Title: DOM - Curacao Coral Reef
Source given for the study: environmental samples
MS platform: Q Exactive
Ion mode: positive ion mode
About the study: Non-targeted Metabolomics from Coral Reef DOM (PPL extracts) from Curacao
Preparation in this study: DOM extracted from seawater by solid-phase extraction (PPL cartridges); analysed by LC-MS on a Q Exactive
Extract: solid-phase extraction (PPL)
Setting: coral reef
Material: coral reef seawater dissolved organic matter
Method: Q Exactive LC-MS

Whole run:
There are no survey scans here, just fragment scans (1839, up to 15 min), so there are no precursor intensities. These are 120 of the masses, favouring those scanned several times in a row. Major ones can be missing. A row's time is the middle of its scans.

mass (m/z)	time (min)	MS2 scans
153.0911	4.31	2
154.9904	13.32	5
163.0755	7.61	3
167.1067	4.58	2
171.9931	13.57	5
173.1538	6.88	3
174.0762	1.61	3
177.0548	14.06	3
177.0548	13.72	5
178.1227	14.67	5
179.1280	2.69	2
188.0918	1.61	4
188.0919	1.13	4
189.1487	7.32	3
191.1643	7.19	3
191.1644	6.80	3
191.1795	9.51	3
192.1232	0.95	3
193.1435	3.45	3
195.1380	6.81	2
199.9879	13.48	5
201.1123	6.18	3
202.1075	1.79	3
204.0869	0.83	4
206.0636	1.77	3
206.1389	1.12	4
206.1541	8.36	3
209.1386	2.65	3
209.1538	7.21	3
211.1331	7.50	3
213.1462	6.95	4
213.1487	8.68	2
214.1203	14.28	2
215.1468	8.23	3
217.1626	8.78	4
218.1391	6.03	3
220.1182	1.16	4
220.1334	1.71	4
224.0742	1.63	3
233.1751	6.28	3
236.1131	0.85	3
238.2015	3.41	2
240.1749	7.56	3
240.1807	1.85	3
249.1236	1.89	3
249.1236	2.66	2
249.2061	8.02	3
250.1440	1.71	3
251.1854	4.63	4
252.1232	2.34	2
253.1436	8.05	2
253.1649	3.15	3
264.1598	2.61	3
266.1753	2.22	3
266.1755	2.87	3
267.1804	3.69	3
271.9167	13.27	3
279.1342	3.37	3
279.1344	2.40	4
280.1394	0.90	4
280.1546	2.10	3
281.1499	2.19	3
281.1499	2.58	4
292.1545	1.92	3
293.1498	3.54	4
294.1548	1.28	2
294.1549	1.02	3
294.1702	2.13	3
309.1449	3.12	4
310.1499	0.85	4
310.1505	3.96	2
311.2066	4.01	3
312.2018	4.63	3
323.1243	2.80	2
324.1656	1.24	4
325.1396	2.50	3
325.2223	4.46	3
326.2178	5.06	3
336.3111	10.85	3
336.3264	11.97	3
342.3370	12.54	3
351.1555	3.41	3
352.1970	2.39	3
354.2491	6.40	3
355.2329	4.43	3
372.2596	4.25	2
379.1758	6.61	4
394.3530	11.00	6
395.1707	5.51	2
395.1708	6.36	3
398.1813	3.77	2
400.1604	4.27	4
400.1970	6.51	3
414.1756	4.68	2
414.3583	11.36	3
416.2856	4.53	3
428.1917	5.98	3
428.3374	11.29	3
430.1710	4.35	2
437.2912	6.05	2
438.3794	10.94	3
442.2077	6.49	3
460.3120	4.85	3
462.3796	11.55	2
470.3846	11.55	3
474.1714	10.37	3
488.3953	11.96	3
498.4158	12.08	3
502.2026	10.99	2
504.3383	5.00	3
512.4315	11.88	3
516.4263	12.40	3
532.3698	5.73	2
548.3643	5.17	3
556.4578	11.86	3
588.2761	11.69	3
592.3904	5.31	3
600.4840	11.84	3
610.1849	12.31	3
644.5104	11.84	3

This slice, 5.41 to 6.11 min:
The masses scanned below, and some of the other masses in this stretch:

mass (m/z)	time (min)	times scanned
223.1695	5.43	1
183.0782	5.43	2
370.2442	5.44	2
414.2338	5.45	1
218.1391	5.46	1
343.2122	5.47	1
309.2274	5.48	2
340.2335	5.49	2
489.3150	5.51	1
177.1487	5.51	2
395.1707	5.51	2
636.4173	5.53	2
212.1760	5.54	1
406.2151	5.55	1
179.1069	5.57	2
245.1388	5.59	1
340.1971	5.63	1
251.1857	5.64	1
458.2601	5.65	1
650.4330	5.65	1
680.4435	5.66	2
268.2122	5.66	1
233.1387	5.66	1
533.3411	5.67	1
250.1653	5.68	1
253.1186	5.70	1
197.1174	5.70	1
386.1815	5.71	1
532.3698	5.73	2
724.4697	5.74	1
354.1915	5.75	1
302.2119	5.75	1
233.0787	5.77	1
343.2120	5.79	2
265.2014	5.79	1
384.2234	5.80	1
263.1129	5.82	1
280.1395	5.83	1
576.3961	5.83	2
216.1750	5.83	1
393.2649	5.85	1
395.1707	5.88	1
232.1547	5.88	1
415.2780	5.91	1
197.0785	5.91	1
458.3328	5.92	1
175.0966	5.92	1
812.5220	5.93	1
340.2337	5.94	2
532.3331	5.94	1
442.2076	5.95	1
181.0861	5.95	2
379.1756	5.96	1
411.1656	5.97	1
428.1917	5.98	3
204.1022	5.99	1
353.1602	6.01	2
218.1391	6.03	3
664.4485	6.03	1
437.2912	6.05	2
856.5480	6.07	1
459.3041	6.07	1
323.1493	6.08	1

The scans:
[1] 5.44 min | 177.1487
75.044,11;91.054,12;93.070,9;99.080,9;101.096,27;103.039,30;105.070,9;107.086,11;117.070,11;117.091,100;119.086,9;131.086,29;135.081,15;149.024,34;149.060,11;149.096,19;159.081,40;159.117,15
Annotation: Likely formula C9H20O3 ([M+H]+, ion C9H21O3+).

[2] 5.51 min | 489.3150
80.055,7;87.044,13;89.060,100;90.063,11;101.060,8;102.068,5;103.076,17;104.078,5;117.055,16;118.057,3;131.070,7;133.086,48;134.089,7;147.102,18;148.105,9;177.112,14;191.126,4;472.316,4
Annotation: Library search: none. No formula scored well. By mass alone: 147.102 C7H15O3+, 133.086 C6H13O3+, 131.070 C6H11O3+, 117.055 C5H9O3+, 103.076 C5H11O2+, 101.060 C5H9O2+, 89.060 C4H9O2+, 87.044 C4H7O2+.

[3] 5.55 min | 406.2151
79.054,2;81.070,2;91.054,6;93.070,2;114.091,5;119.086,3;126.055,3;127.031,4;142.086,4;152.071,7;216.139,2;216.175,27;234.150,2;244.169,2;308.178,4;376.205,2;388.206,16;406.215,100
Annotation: Tentatively halichlorine, CC1C=CC(O)C=C(Cl)CCOC(=O)C2=CCC3CCCC4(CCCC14)N3C2 or a related isomer (C23H32ClNO3, [M+H]+).
Chance of each structure for C23H32ClNO3 [M+H]+: halichlorine, CC1C=CC(O)C=C(Cl)CCOC(=O)C2=CCC3CCCC4(CCCC14)N3C2 (0.27); other (0.73)
Assigned peaks: 79.054 = C6H7+; 81.070 = C6H9+; 91.054 = C7H7+; 93.070 = C7H9+; 114.091 = C6H12NO+; 119.086 = C9H11+; 126.055 = C6H8NO2+; 127.031 = C7H8Cl+; 142.086 = C7H12NO2+; 152.071 = C8H10NO2+; 216.175 = C15H22N+; 234.150 = C14H20NO2+; 244.169 = C16H22NO+; 308.178 = C18H27ClNO+ (C5H6O2 lost); 376.205 = C22H31ClNO2+ (CH2O lost); 406.215 = C23H33ClNO3+ precursor

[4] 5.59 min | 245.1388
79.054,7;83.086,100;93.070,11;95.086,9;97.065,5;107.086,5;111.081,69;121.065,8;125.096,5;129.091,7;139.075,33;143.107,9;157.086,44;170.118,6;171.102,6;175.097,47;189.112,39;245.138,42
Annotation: Likely formula C12H20O5 ([M+H]+, ion C12H21O5+).
Assigned peaks: 79.054 = C6H7+; 83.086 = C6H11+; 93.070 = C7H9+; 95.086 = C7H11+; 97.065 = C6H9O+; 107.086 = C8H11+; 111.081 = C7H11O+; 121.065 = C8H9O+; 125.096 = C8H13O+; 129.091 = C7H13O2+; 139.075 = C8H11O2+; 143.107 = C8H15O2+; 157.086 = C8H13O3+ (C4H8O2 lost); 171.102 = C9H15O3+ (C3H6O2 lost); 175.097 = C8H15O4+ (C4H6O lost); 189.112 = C9H17O4+ (C3H4O lost); 245.138 = C12H21O5+ precursor

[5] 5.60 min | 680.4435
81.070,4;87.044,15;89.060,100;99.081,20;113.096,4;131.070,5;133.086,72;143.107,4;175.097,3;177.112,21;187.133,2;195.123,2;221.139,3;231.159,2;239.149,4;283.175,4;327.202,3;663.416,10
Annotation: Likely formula C30H62O15 ([M+NH4]+, ion C30H66NO15+). Likely class: Organooxygen compounds.
Chance of each structure for C30H62O15 [M+NH4]+: CCOCCOCCOCCOCCOCCOCCOCCOCCOCCOCCOCCOCCOCCOCCO (0.43); OCCOCCOCCOCCOCCOCCOCCCCOCCOCCOCCOCCOCCOCCOCCO (0.17); other (0.40)
Assigned peaks: 81.070 = C6H9+; 87.044 = C4H7O2+; 89.060 = C4H9O2+; 99.081 = C6H11O+; 131.070 = C6H11O3+; 133.086 = C6H13O3+; 143.107 = C8H15O2+; 177.112 = C8H17O4+; 663.416 = C30H63O15+ (NH3 lost)

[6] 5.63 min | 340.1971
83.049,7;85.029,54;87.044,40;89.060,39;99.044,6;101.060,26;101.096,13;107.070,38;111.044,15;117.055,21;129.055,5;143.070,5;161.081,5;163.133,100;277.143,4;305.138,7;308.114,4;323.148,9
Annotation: Likely formula C14H26O8 ([M+NH4]+, ion C14H30NO8+). A better scan would help confirm this.
Chance of each structure for C14H26O8 [M+NH4]+: COC(=O)COCCOCCOCCOCCOCC(C)=O (in silico) (0.11); COC(=O)CCOCCOCCOCCOCCC(=O)OC (0.03); O=CCCOCCOCCOCCOCCOCCC(=O)O (0.03); other (0.83)
Assigned peaks: 83.049 = C5H7O+; 85.029 = C4H5O2+; 87.044 = C4H7O2+; 89.060 = C4H9O2+; 99.044 = C5H7O2+; 101.060 = C5H9O2+; 101.096 = C6H13O+; 107.070 = C4H11O3+; 111.044 = C6H7O2+; 117.055 = C5H9O3+; 129.055 = C6H9O3+; 143.070 = C7H11O3+; 161.081 = C7H13O4+; 163.133 = C8H19O3+

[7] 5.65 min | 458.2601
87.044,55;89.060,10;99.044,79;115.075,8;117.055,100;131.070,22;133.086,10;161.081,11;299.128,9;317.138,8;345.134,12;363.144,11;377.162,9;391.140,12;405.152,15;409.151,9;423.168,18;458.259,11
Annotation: Likely formula C19H36O11 ([M+NH4]+, ion C19H40NO11+). Likely class: Carboxylic acids and derivatives.
Chance of each structure for C19H36O11 [M+NH4]+: COC(=O)CCOCCOCCOCCOCCOCCOCCOCCC(=O)O (0.22); COC(=O)CCOCCOCCOCCOCCOCCOCCOCC(=O)OC (0.14); other (0.64)
Assigned peaks: 87.044 = C4H7O2+; 89.060 = C4H9O2+; 99.044 = C5H7O2+; 115.075 = C6H11O2+; 117.055 = C5H9O3+; 131.070 = C6H11O3+; 133.086 = C6H13O3+; 161.081 = C7H13O4+; 458.259 = C19H40NO11+ precursor

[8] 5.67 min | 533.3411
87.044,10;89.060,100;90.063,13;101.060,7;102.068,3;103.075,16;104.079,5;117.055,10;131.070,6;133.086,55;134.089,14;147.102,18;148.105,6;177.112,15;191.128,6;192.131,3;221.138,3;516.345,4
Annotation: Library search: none. No formula scored well. By mass alone: 147.102 C7H15O3+, 133.086 C6H13O3+, 131.070 C6H11O3+, 117.055 C5H9O3+, 103.075 C5H11O2+, 101.060 C5H9O2+, 89.060 C4H9O2+, 87.044 C4H7O2+.

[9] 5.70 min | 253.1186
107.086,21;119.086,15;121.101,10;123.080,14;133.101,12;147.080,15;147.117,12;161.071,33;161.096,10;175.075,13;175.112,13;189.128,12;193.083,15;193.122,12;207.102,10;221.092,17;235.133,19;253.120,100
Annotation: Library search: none. No formula scored well. Losses from the precursor: CH4O to 221.092. By mass alone: 147.117 C11H15+, 133.101 C10H13+, 123.080 C8H11O+, 121.101 C9H13+, 119.086 C9H11+, 107.086 C8H11+.

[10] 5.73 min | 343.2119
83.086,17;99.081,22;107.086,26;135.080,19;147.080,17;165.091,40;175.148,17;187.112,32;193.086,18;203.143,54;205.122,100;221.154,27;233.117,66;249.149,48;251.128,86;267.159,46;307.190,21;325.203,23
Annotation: Tentative composition C18H31O6+.
Assigned peaks: 83.086 = C6H11+; 99.081 = C6H11O+; 107.086 = C8H11+; 135.080 = C9H11O+; 147.080 = C10H11O+; 165.091 = C10H13O2+; 175.148 = C13H19+; 187.112 = C13H15O+; 221.154 = C14H21O2+; 249.149 = C15H21O3+; 267.159 = C15H23O4+ (C3H8O2 lost); 307.190 = C18H27O4+ (2 H2O lost)

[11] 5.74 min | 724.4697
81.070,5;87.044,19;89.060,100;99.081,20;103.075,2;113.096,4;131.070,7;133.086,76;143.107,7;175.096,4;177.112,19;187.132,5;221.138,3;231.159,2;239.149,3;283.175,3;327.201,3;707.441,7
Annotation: Tentative composition C32H70NO16+.
Chance of each structure for C32H66O16 [M+NH4]+: OCCOCCOCCOCCOCCOCCOCCOCCCCOCCOCCOCCOCCOCCOCCOCCO (in silico) (0.11); CCOCCOCCOCCOCCOCCOCCOCCOCCOCCOCCOCCOCCOCCOCCOCCO (0.04); other (0.85)
Assigned peaks: 81.070 = C6H9+; 87.044 = C4H7O2+; 89.060 = C4H9O2+; 99.081 = C6H11O+; 131.070 = C6H11O3+; 133.086 = C6H13O3+; 143.107 = C8H15O2+; 177.112 = C8H17O4+; 187.132 = C10H19O3+; 707.441 = C32H67O16+ (NH3 lost)

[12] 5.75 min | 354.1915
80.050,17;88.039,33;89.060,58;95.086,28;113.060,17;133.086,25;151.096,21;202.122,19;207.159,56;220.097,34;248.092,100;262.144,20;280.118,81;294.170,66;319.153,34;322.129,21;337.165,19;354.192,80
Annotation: The ion is C18H28NO6+.
Assigned peaks: 89.060 = C4H9O2+; 95.086 = C7H11+; 113.060 = C6H9O2+; 133.086 = C6H13O3+; 151.096 = C6H15O4+; 202.122 = C13H16NO+; 207.159 = C10H23O4+; 220.097 = C12H14NO3+; 262.144 = C15H20NO3+ (C3H8O3 lost); 280.118 = C14H18NO5+ (C4H10O lost); 294.170 = C16H24NO4+ (C2H4O2 lost); 319.153 = C18H23O5+ (H2O + NH3 lost); 337.165 = C18H25O6+ (NH3 lost); 354.192 = C18H28NO6+ precursor

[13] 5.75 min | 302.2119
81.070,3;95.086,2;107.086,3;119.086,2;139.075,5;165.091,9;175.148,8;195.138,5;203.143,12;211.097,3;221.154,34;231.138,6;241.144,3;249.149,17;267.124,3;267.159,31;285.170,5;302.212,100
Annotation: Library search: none. No formula scored well. By mass alone: 165.091 C10H13O2+, 139.075 C8H11O2+, 119.086 C9H11+, 107.086 C8H11+, 95.086 C7H11+, 81.070 C6H9+.

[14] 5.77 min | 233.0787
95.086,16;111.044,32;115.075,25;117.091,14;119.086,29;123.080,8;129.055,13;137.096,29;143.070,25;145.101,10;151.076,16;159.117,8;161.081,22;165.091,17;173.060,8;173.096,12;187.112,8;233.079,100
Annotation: Likely formula C11H14O4 ([M+Na]+, ion C11H14NaO4+). A better scan would help confirm this.
Assigned peaks: 95.086 = C7H11+; 111.044 = C6H7O2+; 115.075 = C6H11O2+; 119.086 = C9H11+; 123.080 = C8H11O+; 129.055 = C6H9O3+; 137.096 = C9H13O+ (C2HNaO3 lost); 143.070 = C7H11O3+ (C4H3NaO lost); 151.076 = C9H11O2+ (C2H3NaO2 lost); 161.081 = C7H13O4+ (C4HNa lost); 165.091 = C10H13O2+ (CHNaO2 lost); 173.060 = C11H9O2+; 233.079 = C11H14NaO4+ precursor

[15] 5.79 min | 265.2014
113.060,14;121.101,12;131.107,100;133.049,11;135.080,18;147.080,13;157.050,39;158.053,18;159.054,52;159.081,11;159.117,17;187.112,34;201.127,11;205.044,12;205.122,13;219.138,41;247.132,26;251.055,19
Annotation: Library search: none. No formula scored well. By mass alone: 131.107 C7H15O2+.

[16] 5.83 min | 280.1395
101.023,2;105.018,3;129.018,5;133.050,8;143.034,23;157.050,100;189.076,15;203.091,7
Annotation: Likely formula C11H18O7 ([M+NH4]+, ion C11H22NO7+). Some main peaks are unassigned, so the spectrum may be mixed.

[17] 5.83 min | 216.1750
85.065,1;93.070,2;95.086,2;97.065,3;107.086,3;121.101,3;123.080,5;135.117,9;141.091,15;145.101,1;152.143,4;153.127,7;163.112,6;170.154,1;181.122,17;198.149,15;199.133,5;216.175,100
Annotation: Tentative composition C15H22N+. Another ion of the same compound would help confirm this.

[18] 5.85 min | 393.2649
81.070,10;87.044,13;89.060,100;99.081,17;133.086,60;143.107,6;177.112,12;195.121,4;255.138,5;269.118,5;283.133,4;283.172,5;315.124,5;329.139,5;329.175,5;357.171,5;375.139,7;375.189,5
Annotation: Tentative composition C23H37O5+.
Assigned peaks: 81.070 = C6H9+; 87.044 = C4H7O2+; 99.081 = C6H11O+; 143.107 = C8H15O2+

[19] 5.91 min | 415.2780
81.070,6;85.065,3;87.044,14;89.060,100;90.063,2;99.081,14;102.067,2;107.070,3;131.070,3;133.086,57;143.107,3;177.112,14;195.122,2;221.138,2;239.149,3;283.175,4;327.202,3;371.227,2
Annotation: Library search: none. No formula scored well. By mass alone: 133.086 C6H13O3+, 99.081 C6H11O+, 89.060 C4H9O2+, 87.044 C4H7O2+, 81.070 C6H9+.

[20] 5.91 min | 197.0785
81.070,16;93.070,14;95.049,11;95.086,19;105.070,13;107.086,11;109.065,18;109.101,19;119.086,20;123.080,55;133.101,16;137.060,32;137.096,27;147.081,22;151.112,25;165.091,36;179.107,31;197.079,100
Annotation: Tentative composition C8H14NaO4+. A better scan would help confirm this.
Assigned peaks: 81.070 = C6H9+; 93.070 = C7H9+; 95.049 = C6H7O+; 95.086 = C7H11+; 105.070 = C8H9+; 109.065 = C7H9O+; 123.080 = C8H11O+; 137.060 = C8H9O2+; 197.079 = C8H14NaO4+ precursor

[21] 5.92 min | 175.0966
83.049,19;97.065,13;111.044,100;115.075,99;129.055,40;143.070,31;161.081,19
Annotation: Likely Dimethyl adipate, COC(=O)CCCCC(=O)OC (C8H14O4, [M+H]+). Likely class: Fatty Acyls.
Chance of each structure for C8H14O4 [M+H]+: Dimethyl adipate, COC(=O)CCCCC(=O)OC (0.75); other (0.25)
Assigned peaks: 83.049 = C5H7O+ (C3H8O3 lost); 97.065 = C6H9O+ (C2H6O3 lost); 111.044 = C6H7O2+; 115.075 = C6H11O2+ (piece *CCCCC(=O)OC); 129.055 = C6H9O3+ (C2H6O lost); 143.070 = C7H11O3+ (CH4O lost); 161.081 = C7H13O4+ (CH2 lost)

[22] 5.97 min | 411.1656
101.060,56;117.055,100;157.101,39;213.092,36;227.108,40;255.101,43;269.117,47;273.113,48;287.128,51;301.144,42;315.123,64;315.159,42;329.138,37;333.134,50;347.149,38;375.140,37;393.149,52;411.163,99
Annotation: Likely formula C20H26O9 ([M+H]+, ion C20H27O9+).
Chance of each structure for C20H26O9 [M+H]+: COC(=O)C(C)C1OC(=O)C=C2C1C(O)C1OC(=O)C3(C)CC(O)C(O)C2(C)C13 (in silico) (0.12); CC1COC2C(O)C34C5OC(=O)C3(OC3OC(=O)CC34C(C(C)(C)C)C5O)C12O (0.05); COC(=O)C(C)C1OC(=O)CC2C1C(O)C1OC(=O)C3(C)C(O)C4OC4C2(C)C13 (in silico) (0.03); other (0.80)
Assigned peaks: 101.060 = C5H9O2+; 117.055 = C5H9O3+; 157.101 = C12H13+; 213.092 = C14H13O2+; 227.108 = C15H15O2+; 269.117 = C17H17O3+; 273.113 = C16H17O4+; 287.128 = C17H19O4+; 301.144 = C18H21O4+; 315.123 = C18H19O5+; 315.159 = C19H23O4+ (CH4O5 lost); 329.138 = C19H21O5+; 333.134 = C18H21O6+ (C2H6O3 lost); 347.149 = C19H23O6+ (CH2O2 + H2O lost); 411.163 = C20H27O9+ precursor

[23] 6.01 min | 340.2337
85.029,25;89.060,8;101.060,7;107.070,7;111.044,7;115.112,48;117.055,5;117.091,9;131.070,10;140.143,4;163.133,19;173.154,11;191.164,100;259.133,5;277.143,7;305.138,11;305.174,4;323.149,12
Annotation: Tentative composition C15H34NO7+. Another ion of the same compound would help confirm this.
Assigned peaks: 85.029 = C4H5O2+; 89.060 = C4H9O2+; 101.060 = C5H9O2+; 107.070 = C4H11O3+; 111.044 = C6H7O2+; 115.112 = C7H15O+; 117.055 = C5H9O3+; 117.091 = C6H13O2+; 131.070 = C6H11O3+; 140.143 = C9H18N+; 163.133 = C8H19O3+; 173.154 = C10H21O2+; 191.164 = C10H23O3+

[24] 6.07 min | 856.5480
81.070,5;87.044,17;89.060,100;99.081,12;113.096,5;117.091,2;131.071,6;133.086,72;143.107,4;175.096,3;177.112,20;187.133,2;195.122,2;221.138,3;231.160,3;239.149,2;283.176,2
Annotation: Tentative composition C38H82NO19+. Likely class: Organooxygen compounds.
Chance of each structure for C38H78O19 [M+NH4]+: CCC(CO)(COCCOCCOCCOCCOCCOCCOCCOCCO)COCCOCCOCCOCCOCCOCCOCCOCCO (in silico) (0.08); OCCOCCOCCOCCOCCOCCOCCOCCOCCCCOCCOCCOCCOCCOCCOCCOCCOCCOCCO (0.04); other (0.88)
Assigned peaks: 81.070 = C6H9+; 87.044 = C4H7O2+; 89.060 = C4H9O2+; 99.081 = C6H11O+; 113.096 = C7H13O+; 131.071 = C6H11O3+; 133.086 = C6H13O3+; 177.112 = C8H17O4+

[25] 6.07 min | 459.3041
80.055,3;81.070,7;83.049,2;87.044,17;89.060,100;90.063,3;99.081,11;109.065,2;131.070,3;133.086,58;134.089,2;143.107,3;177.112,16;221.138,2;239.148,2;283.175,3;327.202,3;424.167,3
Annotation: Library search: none. No formula scored well. By mass alone: 133.086 C6H13O3+, 99.081 C6H11O+, 89.060 C4H9O2+, 87.044 C4H7O2+, 81.070 C6H9+.

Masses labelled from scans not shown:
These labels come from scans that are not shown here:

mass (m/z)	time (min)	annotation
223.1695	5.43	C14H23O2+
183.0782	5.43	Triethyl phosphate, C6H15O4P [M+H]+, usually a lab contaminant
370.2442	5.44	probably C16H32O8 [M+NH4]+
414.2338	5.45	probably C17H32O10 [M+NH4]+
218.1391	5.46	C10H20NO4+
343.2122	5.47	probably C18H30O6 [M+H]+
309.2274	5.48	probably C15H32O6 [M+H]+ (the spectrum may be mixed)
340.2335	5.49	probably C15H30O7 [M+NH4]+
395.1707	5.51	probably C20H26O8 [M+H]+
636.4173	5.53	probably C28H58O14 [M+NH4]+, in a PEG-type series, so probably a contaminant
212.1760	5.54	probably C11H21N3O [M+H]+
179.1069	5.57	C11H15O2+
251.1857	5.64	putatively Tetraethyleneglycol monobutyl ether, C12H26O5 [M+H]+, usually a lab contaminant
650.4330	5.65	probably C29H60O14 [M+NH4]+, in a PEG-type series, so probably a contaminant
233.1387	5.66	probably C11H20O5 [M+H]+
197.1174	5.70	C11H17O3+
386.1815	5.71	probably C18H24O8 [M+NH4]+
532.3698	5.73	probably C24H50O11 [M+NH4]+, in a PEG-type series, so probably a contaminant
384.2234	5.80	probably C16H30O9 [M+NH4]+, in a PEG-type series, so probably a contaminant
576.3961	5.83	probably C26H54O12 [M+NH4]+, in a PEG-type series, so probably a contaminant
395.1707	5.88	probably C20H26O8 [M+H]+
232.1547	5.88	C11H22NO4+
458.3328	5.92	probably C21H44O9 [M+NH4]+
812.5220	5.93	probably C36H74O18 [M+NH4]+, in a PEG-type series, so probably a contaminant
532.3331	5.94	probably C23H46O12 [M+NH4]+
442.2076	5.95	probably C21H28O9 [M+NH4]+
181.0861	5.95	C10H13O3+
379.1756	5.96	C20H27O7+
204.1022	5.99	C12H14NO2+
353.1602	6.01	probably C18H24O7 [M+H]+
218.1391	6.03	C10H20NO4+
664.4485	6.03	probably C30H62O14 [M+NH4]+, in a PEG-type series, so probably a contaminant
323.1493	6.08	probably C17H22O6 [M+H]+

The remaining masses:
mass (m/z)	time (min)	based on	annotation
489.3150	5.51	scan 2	not assigned
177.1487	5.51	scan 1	probably C9H20O3 [M+H]+
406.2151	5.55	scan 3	tentatively halichlorine or an isomer, C23H32ClNO3 [M+H]+
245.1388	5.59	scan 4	probably C12H20O5 [M+H]+
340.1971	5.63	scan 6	probably C14H26O8 [M+NH4]+, in a PEG-type series, so probably a contaminant
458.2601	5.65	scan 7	probably C19H36O11 [M+NH4]+
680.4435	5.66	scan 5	probably C30H62O15 [M+NH4]+, in a PEG-type series, so probably a contaminant
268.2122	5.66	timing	probably [M+NH4]+ of the molecule that gives 251.1857 (putatively Tetraethyleneglycol monobutyl ether), usually a lab contaminant
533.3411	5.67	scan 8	not assigned
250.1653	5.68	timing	probably [M+NH4]+ of the molecule that gives 233.1387 (C11H20O5)
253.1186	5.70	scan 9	not assigned
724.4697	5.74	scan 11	tentatively C32H70NO16+, in a PEG-type series, so probably a contaminant
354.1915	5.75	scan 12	C18H28NO6+
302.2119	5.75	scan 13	not assigned
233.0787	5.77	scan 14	probably C11H14O4 [M+Na]+
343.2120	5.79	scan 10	tentatively C18H31O6+
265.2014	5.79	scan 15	not assigned
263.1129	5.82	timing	probably [M+H]+ of the molecule that gives 280.1395 (C11H18O7)
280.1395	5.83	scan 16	probably C11H18O7 [M+NH4]+ (the spectrum may be mixed)
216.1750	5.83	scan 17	tentatively C15H22N+
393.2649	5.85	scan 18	tentatively C23H37O5+, in a PEG-type series, so probably a contaminant
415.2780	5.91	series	likely an ethoxylated polymer, one of a series 44.026 Da apart in neutral mass
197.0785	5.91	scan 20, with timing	probably [M+Na]+ of the molecule that gives 175.0966 (likely Dimethyl adipate), usually a lab contaminant
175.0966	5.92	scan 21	likely Dimethyl adipate, C8H14O4 [M+H]+, usually a lab contaminant
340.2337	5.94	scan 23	tentatively C15H34NO7+
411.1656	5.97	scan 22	probably C20H26O9 [M+H]+
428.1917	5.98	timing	probably [M+NH4]+ of the molecule that gives 411.1656 (C20H26O9)
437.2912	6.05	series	likely an ethoxylated polymer, one of a series 44.026 Da apart in neutral mass
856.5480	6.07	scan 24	tentatively C38H82NO19+, in a PEG-type series, so probably a contaminant
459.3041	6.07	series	likely an ethoxylated polymer, one of a series 44.026 Da apart in neutral mass

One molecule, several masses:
- At 5.64 min, 2 masses probably come from one molecule, putatively Tetraethyleneglycol monobutyl ether (C12H26O5), usually a lab contaminant: 251.1857 [M+H]+ and 268.2122 [M+NH4]+.
- At 5.66 min, 2 masses probably come from one molecule, C11H20O5: 233.1387 [M+H]+ and 250.1653 [M+NH4]+.
- At 5.83 min, 2 masses probably come from one molecule, C11H18O7: 280.1395 [M+NH4]+ and 263.1129 [M+H]+.
- At 5.92 min, 2 masses probably come from one molecule, likely Dimethyl adipate (C8H14O4), usually a lab contaminant: 175.0966 [M+H]+ and 197.0785 [M+Na]+.
- At 5.97 min, 2 masses probably come from one molecule, C20H26O9: 411.1656 [M+H]+ and 428.1917 [M+NH4]+.